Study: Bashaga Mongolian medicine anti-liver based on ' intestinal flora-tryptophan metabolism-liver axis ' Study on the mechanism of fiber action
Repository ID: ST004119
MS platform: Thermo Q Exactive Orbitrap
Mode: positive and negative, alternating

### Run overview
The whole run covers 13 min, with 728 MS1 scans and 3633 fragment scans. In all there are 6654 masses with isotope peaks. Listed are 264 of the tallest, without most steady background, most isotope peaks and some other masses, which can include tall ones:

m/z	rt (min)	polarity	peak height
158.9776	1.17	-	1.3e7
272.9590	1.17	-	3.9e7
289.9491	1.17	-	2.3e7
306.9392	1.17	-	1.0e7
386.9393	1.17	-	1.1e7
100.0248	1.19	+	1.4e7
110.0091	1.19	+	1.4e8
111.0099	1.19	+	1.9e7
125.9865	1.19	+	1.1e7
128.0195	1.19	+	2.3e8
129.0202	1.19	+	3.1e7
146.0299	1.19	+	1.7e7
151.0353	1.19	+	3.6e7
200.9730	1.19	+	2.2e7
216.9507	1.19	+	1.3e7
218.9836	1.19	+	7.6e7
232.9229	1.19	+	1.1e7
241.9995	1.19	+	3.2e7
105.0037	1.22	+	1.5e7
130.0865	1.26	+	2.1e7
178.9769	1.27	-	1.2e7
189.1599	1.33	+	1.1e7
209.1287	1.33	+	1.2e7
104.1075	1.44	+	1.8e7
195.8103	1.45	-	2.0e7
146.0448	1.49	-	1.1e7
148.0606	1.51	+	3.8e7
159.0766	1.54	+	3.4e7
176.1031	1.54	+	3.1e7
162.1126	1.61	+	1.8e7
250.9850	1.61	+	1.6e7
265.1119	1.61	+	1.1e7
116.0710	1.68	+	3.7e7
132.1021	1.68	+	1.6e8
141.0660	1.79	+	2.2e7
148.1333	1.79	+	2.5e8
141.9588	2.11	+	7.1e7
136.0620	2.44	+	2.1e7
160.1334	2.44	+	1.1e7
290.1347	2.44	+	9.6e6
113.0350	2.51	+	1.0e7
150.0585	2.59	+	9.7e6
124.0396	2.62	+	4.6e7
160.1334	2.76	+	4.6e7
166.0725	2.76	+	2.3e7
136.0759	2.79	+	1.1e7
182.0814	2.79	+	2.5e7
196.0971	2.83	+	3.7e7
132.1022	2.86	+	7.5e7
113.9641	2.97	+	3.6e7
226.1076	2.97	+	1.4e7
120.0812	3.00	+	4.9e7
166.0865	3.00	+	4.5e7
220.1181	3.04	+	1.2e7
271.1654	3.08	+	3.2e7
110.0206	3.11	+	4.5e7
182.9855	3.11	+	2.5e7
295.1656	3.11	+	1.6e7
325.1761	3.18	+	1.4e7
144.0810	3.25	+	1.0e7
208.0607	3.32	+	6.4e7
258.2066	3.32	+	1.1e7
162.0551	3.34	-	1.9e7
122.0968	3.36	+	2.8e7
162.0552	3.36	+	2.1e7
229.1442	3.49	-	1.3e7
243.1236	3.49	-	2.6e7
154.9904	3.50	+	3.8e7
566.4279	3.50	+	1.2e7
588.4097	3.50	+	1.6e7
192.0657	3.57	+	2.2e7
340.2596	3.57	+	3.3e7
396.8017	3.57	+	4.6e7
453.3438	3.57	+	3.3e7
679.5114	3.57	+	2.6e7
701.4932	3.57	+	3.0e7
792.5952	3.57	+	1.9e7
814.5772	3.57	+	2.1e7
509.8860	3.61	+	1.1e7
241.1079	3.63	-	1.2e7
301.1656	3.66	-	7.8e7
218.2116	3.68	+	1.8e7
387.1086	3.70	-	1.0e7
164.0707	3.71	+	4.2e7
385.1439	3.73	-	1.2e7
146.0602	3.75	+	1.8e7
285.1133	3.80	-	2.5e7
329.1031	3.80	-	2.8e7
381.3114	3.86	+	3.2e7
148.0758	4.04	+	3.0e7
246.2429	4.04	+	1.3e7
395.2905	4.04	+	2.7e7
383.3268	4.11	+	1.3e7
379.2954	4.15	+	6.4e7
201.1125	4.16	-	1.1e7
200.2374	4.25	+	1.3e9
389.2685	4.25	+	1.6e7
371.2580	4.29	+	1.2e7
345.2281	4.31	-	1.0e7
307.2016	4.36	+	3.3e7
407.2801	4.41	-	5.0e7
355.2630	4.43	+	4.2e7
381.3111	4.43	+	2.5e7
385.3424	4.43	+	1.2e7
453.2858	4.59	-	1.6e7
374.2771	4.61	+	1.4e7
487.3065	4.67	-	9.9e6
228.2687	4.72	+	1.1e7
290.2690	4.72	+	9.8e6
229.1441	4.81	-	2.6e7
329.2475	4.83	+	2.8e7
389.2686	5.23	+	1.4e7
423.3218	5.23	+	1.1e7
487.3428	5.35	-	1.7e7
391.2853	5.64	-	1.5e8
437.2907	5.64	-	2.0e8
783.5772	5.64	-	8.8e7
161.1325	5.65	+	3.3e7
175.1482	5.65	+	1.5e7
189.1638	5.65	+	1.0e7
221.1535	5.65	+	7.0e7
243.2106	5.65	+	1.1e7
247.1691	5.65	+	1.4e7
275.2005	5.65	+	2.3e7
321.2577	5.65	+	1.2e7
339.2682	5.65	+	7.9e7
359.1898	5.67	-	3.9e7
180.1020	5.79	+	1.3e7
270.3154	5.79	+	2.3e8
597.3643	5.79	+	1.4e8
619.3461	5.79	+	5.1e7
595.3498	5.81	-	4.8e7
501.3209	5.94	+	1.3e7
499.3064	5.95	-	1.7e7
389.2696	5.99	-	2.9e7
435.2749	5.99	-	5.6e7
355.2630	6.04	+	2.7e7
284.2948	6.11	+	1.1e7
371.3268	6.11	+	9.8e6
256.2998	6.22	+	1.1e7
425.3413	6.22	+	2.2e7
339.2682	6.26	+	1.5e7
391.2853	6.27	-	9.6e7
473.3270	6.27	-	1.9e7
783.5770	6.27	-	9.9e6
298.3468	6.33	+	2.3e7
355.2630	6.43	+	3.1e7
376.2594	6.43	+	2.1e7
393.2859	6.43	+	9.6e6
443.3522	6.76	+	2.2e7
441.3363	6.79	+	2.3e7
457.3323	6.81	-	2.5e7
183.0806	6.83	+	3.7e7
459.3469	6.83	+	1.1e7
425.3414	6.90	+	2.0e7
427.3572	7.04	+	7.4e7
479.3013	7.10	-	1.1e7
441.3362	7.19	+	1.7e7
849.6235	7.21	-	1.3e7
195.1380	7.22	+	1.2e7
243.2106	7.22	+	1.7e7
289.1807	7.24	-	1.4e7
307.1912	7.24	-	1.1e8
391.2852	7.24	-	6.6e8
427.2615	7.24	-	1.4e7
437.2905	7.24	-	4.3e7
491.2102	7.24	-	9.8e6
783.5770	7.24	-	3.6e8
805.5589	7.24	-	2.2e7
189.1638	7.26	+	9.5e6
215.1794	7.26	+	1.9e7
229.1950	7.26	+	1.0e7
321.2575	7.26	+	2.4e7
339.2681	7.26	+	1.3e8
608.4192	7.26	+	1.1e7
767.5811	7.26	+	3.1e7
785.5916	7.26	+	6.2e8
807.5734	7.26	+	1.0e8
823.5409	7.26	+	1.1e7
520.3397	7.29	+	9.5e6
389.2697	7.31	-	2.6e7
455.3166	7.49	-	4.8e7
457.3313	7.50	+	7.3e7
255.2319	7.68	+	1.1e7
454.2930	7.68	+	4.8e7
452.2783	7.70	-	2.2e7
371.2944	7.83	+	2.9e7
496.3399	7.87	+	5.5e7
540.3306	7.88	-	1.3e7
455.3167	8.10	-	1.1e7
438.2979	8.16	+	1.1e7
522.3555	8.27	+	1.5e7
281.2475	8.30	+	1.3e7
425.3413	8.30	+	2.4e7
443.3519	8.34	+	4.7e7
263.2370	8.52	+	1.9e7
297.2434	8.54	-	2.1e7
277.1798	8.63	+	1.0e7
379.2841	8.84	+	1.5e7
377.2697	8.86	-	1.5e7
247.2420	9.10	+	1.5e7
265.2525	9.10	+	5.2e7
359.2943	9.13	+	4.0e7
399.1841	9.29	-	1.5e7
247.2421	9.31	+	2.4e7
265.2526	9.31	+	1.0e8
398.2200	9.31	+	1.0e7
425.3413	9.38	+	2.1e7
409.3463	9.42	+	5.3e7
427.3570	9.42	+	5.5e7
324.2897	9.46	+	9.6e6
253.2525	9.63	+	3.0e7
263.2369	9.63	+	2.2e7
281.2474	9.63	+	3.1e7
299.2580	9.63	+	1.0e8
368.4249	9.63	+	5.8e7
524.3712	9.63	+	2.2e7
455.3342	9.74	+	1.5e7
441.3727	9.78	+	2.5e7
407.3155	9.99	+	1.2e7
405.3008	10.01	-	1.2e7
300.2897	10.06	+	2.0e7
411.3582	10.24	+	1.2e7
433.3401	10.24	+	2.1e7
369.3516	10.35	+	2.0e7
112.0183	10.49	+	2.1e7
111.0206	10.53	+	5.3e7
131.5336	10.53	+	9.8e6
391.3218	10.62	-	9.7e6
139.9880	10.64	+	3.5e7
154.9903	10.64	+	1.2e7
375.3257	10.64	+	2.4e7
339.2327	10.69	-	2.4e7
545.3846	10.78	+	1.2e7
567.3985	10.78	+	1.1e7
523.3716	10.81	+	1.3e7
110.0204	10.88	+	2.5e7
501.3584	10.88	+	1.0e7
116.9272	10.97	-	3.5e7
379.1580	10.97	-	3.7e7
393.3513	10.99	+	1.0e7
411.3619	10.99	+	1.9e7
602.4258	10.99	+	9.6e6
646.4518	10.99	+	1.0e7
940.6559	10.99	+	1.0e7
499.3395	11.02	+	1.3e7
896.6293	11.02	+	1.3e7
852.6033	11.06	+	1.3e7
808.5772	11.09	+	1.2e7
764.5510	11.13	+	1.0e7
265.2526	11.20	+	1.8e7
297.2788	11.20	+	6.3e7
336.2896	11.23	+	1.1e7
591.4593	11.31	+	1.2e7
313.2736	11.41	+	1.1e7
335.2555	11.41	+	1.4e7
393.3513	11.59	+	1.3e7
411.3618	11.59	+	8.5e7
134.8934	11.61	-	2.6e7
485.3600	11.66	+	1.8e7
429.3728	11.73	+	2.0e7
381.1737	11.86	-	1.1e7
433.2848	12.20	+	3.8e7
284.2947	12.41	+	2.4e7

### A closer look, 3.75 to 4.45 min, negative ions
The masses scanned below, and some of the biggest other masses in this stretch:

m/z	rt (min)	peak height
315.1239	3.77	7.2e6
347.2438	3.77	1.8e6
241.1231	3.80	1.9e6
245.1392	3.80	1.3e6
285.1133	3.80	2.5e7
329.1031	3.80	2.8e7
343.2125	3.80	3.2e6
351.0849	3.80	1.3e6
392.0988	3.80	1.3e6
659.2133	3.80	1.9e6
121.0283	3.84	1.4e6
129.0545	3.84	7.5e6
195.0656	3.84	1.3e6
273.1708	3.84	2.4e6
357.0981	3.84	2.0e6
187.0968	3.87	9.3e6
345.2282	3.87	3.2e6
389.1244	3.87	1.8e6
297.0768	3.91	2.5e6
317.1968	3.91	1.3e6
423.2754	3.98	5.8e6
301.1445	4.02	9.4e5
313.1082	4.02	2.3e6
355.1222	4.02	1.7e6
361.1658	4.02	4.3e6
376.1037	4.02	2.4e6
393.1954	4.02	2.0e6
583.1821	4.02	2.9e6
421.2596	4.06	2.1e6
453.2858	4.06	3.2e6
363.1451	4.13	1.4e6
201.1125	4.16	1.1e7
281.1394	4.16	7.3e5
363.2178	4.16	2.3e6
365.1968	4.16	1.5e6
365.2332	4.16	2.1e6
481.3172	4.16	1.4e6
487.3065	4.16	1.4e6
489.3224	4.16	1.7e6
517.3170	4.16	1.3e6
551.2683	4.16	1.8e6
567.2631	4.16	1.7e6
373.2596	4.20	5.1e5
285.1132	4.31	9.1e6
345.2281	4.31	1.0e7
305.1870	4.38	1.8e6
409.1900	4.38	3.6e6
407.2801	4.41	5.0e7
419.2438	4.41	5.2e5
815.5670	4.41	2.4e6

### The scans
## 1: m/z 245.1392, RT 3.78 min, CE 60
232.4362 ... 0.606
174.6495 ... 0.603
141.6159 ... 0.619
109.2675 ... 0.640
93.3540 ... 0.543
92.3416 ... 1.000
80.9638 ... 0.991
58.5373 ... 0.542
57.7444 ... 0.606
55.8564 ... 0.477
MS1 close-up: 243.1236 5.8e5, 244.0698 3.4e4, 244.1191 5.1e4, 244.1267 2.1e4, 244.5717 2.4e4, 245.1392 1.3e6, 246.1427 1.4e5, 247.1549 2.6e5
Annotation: The ion is C12H21O5-. A better scan would help confirm this. Much of the strong signal is not assigned to this ion.

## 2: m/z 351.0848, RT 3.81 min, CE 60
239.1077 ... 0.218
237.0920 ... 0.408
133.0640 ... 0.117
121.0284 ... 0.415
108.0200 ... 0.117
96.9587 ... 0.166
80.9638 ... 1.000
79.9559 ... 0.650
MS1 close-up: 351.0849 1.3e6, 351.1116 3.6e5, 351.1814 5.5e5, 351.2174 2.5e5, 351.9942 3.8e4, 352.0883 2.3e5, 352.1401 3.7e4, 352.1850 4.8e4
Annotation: Best ion formula, uncertain: C18H16NaO6-. Another ion of the same compound would help confirm this. Much of the strong signal is not assigned to this ion.

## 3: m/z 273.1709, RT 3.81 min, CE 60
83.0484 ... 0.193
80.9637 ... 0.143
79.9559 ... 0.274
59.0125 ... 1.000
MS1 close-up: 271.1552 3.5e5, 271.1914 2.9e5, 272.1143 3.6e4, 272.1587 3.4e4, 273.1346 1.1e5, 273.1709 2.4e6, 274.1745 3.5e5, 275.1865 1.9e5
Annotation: Best ion formula, uncertain: C14H25O5-.

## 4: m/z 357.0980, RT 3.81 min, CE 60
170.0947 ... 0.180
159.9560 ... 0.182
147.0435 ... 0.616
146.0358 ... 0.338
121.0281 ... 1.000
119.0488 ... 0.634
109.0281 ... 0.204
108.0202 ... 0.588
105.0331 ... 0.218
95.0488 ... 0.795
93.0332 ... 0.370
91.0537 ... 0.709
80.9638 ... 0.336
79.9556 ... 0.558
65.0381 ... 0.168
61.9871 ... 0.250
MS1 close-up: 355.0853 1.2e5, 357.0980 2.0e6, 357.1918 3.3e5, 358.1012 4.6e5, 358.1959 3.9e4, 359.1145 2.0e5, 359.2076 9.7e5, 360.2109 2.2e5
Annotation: Best ion formula, uncertain: C19H17O7-.

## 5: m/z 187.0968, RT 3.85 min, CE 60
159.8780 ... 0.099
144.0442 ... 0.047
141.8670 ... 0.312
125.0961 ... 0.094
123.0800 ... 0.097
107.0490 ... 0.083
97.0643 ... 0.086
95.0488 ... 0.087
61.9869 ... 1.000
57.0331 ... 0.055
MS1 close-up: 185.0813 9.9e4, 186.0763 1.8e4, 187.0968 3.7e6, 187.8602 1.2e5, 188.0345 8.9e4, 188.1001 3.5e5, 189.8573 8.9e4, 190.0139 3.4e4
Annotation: Best ion formula, uncertain: C9H15O4-. Much of the strong signal is not assigned to this ion.

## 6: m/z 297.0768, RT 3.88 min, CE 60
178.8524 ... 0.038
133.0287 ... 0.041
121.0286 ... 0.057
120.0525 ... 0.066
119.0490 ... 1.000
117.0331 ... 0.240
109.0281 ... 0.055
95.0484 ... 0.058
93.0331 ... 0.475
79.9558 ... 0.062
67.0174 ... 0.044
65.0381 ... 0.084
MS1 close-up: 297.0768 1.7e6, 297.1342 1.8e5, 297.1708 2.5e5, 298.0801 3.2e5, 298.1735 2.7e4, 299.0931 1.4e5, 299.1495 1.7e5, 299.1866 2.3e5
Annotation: Best ion formula, uncertain: C17H13O5-. Another ion of the same compound would help confirm this.

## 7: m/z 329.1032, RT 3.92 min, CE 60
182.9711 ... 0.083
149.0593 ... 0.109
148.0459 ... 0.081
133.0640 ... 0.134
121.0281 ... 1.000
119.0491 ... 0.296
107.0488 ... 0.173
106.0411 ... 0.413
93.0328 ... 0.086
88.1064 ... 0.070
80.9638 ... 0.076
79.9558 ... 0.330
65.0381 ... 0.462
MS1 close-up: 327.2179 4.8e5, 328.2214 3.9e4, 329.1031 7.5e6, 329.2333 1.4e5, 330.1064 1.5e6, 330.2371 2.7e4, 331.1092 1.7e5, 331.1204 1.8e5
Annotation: Best ion formula, uncertain: C18H17O6-.

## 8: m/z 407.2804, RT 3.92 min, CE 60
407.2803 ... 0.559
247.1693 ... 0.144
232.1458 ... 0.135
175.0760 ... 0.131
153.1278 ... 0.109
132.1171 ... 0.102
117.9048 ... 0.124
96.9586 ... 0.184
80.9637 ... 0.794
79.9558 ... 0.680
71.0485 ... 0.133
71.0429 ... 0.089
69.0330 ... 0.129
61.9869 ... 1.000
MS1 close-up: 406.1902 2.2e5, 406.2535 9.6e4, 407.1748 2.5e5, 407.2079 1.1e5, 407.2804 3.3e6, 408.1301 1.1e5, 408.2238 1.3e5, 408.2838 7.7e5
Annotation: Best ion formula, uncertain: C24H39O5-. A better scan would help confirm this. Much of the strong signal is not assigned to this ion.

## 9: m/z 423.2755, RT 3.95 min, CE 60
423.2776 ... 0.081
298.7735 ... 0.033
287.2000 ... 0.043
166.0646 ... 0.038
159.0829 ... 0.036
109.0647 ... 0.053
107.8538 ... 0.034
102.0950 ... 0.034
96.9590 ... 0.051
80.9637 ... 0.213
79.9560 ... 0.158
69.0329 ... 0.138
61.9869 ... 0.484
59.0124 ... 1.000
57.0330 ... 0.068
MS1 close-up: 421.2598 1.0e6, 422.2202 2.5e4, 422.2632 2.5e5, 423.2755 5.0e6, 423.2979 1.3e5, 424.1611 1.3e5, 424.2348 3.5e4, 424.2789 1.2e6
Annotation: Best ion formula, uncertain: C24H39O6-. A better scan would help confirm this.

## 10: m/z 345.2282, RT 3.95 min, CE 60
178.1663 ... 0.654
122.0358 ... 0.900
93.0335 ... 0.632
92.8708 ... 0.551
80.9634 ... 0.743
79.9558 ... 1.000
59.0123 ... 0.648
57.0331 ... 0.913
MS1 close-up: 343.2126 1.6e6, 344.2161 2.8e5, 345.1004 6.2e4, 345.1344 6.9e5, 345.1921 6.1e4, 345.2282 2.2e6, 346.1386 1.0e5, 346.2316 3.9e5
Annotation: Best ion formula, uncertain: C18H33O6-. A better scan would help confirm this. Much of the strong signal is not assigned to this ion.

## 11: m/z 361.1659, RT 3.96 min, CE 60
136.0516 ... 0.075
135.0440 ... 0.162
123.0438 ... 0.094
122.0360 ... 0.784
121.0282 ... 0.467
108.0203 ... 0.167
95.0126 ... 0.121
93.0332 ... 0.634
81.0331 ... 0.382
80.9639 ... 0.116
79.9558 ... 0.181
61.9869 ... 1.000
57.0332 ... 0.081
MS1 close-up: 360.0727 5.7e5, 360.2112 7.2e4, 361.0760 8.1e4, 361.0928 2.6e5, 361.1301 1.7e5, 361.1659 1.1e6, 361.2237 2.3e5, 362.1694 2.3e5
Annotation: The ion is C20H25O6-.

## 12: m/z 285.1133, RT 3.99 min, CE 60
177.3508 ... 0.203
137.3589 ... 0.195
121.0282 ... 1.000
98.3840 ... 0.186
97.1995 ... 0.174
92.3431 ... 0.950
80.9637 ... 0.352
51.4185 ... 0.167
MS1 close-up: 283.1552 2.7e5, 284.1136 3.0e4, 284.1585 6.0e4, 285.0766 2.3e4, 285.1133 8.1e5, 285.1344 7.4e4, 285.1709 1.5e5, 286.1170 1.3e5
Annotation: Ion C17H17O4-, likely [M-H]- of C17H18O4; structure open. Much of the strong signal is not assigned to this ion.

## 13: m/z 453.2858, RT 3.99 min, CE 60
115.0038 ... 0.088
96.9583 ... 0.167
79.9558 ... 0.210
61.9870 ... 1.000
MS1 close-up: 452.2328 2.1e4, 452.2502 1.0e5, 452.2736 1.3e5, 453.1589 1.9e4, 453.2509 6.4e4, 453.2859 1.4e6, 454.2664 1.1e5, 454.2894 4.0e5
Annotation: The ion is C25H41O7-. A better scan would help confirm this. Much of the strong signal is not assigned to this ion.

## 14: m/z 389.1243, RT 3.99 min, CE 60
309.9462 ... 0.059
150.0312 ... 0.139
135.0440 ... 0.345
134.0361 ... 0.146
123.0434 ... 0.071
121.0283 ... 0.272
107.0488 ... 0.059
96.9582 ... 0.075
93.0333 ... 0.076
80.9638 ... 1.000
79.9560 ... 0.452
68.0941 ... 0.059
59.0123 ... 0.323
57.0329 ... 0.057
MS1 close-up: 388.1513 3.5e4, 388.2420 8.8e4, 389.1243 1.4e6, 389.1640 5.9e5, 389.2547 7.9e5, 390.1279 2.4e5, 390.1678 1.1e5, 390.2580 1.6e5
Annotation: Best ion formula, uncertain: C20H21O8-. Another ion of the same compound would help confirm this. Much of the strong signal is not assigned to this ion. The spectrum may be mixed.

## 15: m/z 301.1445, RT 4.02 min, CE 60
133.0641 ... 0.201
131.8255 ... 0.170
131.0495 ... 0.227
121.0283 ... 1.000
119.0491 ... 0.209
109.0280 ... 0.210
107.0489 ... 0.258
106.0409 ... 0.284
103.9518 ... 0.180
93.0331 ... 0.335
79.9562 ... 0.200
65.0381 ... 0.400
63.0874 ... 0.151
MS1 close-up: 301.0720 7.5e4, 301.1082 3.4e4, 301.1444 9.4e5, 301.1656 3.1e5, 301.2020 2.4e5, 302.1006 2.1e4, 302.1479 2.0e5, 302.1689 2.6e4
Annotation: [M-H]- of C18H22O4, probably Enterodiol, OCC(Cc1cccc(O)c1)C(CO)Cc1cccc(O)c1.

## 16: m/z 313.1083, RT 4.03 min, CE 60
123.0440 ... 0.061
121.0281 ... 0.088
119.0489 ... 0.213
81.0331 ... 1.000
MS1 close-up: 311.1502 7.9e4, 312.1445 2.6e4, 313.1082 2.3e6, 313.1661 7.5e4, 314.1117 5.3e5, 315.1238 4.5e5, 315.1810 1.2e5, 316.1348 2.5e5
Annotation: The ion is C18H17O5-.

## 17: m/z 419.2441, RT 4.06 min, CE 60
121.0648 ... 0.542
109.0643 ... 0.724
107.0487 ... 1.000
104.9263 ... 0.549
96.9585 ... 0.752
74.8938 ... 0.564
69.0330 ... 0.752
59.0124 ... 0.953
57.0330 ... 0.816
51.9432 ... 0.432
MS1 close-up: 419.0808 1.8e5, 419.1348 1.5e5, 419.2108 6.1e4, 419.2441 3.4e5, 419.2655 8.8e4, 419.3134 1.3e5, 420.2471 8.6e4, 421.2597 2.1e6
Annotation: Best ion formula, uncertain: C24H35O6-. Much of the strong signal is not assigned to this ion. The spectrum may be mixed.

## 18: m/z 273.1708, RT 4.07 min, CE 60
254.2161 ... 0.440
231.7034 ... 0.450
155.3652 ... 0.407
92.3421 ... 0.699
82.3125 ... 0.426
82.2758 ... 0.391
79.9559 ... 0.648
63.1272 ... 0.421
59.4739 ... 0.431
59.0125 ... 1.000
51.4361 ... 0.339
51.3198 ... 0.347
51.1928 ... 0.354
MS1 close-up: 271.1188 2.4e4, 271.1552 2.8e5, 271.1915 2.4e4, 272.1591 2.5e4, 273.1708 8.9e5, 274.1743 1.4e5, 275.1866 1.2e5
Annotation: Best ion formula, uncertain: C14H25O5-. Much of the strong signal is not assigned to this ion.

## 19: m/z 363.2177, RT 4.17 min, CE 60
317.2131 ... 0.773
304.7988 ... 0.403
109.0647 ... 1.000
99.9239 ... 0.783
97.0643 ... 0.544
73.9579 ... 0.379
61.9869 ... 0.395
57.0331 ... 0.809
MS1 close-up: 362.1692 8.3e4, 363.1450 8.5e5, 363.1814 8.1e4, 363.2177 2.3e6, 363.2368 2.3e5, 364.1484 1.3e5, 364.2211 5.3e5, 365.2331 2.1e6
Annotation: The ion is C21H31O5-.

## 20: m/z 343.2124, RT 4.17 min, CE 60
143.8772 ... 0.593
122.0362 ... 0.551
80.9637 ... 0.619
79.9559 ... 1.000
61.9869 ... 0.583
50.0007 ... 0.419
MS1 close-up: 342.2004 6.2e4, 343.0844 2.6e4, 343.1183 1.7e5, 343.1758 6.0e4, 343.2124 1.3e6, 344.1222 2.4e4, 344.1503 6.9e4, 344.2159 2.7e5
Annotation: Best ion formula, uncertain: C18H31O6-. A better scan would help confirm this. Much of the strong signal is not assigned to this ion.

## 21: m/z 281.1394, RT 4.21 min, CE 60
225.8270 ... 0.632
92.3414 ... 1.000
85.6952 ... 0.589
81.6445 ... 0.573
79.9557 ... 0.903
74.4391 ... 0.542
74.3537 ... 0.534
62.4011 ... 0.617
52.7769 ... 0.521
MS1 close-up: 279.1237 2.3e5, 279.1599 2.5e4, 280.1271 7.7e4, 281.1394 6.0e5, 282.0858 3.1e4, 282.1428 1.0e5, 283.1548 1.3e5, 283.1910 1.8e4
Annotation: Best ion formula, uncertain: C15H21O5-. A better scan would help confirm this. Much of the strong signal is not assigned to this ion.

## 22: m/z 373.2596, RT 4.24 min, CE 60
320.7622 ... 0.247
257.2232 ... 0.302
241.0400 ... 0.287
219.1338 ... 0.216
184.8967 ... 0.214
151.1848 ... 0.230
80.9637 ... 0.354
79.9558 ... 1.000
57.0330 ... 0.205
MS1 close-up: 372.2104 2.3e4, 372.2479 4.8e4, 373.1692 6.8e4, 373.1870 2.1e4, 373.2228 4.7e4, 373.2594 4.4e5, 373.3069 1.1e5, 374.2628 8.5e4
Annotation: Best ion formula, uncertain: C20H37O6-. A better scan would help confirm this. Much of the strong signal is not assigned to this ion.

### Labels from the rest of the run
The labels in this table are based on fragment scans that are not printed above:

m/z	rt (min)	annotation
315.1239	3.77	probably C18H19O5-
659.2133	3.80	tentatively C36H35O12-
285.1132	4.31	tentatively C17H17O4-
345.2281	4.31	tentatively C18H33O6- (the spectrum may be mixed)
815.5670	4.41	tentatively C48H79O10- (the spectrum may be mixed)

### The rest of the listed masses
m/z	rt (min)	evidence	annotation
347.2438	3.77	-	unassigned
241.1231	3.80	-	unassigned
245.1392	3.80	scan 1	probably C12H21O5- (the spectrum may be mixed)
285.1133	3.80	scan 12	probably C17H18O4 [M-H]- (the spectrum may be mixed)
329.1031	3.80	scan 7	tentatively C18H17O6-, which with 392.0988 and 351.0849 fits [M-H]- of C18H18O6
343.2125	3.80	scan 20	tentatively C18H31O6- (the spectrum may be mixed)
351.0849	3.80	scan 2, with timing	probably [M+Na-2H]- of the molecule that gives 329.1031 (tentatively C18H18O6)
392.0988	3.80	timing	probably [M+NO3]- of the molecule that gives 329.1031 (tentatively C18H18O6)
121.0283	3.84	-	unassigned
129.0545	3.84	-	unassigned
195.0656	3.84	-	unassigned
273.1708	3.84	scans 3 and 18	tentatively C14H25O5-
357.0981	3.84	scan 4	tentatively C19H17O7-
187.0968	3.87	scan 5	tentatively C9H15O4- (the spectrum may be mixed)
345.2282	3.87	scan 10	tentatively C18H33O6- (the spectrum may be mixed)
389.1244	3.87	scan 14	tentatively C20H21O8- (the spectrum may be mixed)
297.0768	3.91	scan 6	tentatively C17H13O5-
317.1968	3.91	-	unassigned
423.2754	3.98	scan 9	tentatively C24H39O6-
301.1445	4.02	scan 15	likely Enterodiol, C18H22O4 [M-H]-
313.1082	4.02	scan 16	probably C18H17O5-
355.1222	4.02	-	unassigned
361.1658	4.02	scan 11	probably C20H25O6-
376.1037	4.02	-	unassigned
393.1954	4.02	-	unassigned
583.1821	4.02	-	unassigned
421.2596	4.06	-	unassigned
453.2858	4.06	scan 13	probably C25H41O7- (the spectrum may be mixed)
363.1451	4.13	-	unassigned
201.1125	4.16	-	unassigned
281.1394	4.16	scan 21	tentatively C15H21O5- (the spectrum may be mixed)
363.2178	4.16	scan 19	probably C21H31O5-
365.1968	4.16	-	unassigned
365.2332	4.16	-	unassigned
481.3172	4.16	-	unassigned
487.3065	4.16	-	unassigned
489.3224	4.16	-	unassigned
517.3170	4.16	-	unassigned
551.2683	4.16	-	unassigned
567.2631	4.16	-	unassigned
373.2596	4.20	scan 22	tentatively C20H37O6- (the spectrum may be mixed)
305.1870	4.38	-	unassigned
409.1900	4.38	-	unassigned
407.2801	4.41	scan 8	tentatively C24H39O5- (the spectrum may be mixed)
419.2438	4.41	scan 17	tentatively C24H35O6- (the spectrum may be mixed)

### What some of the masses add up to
- At 3.80 min, 3 masses probably come from one molecule, C18H18O6: 329.1031 [M-H]-, 392.0988 [M+NO3]- and 351.0849 [M+Na-2H]-.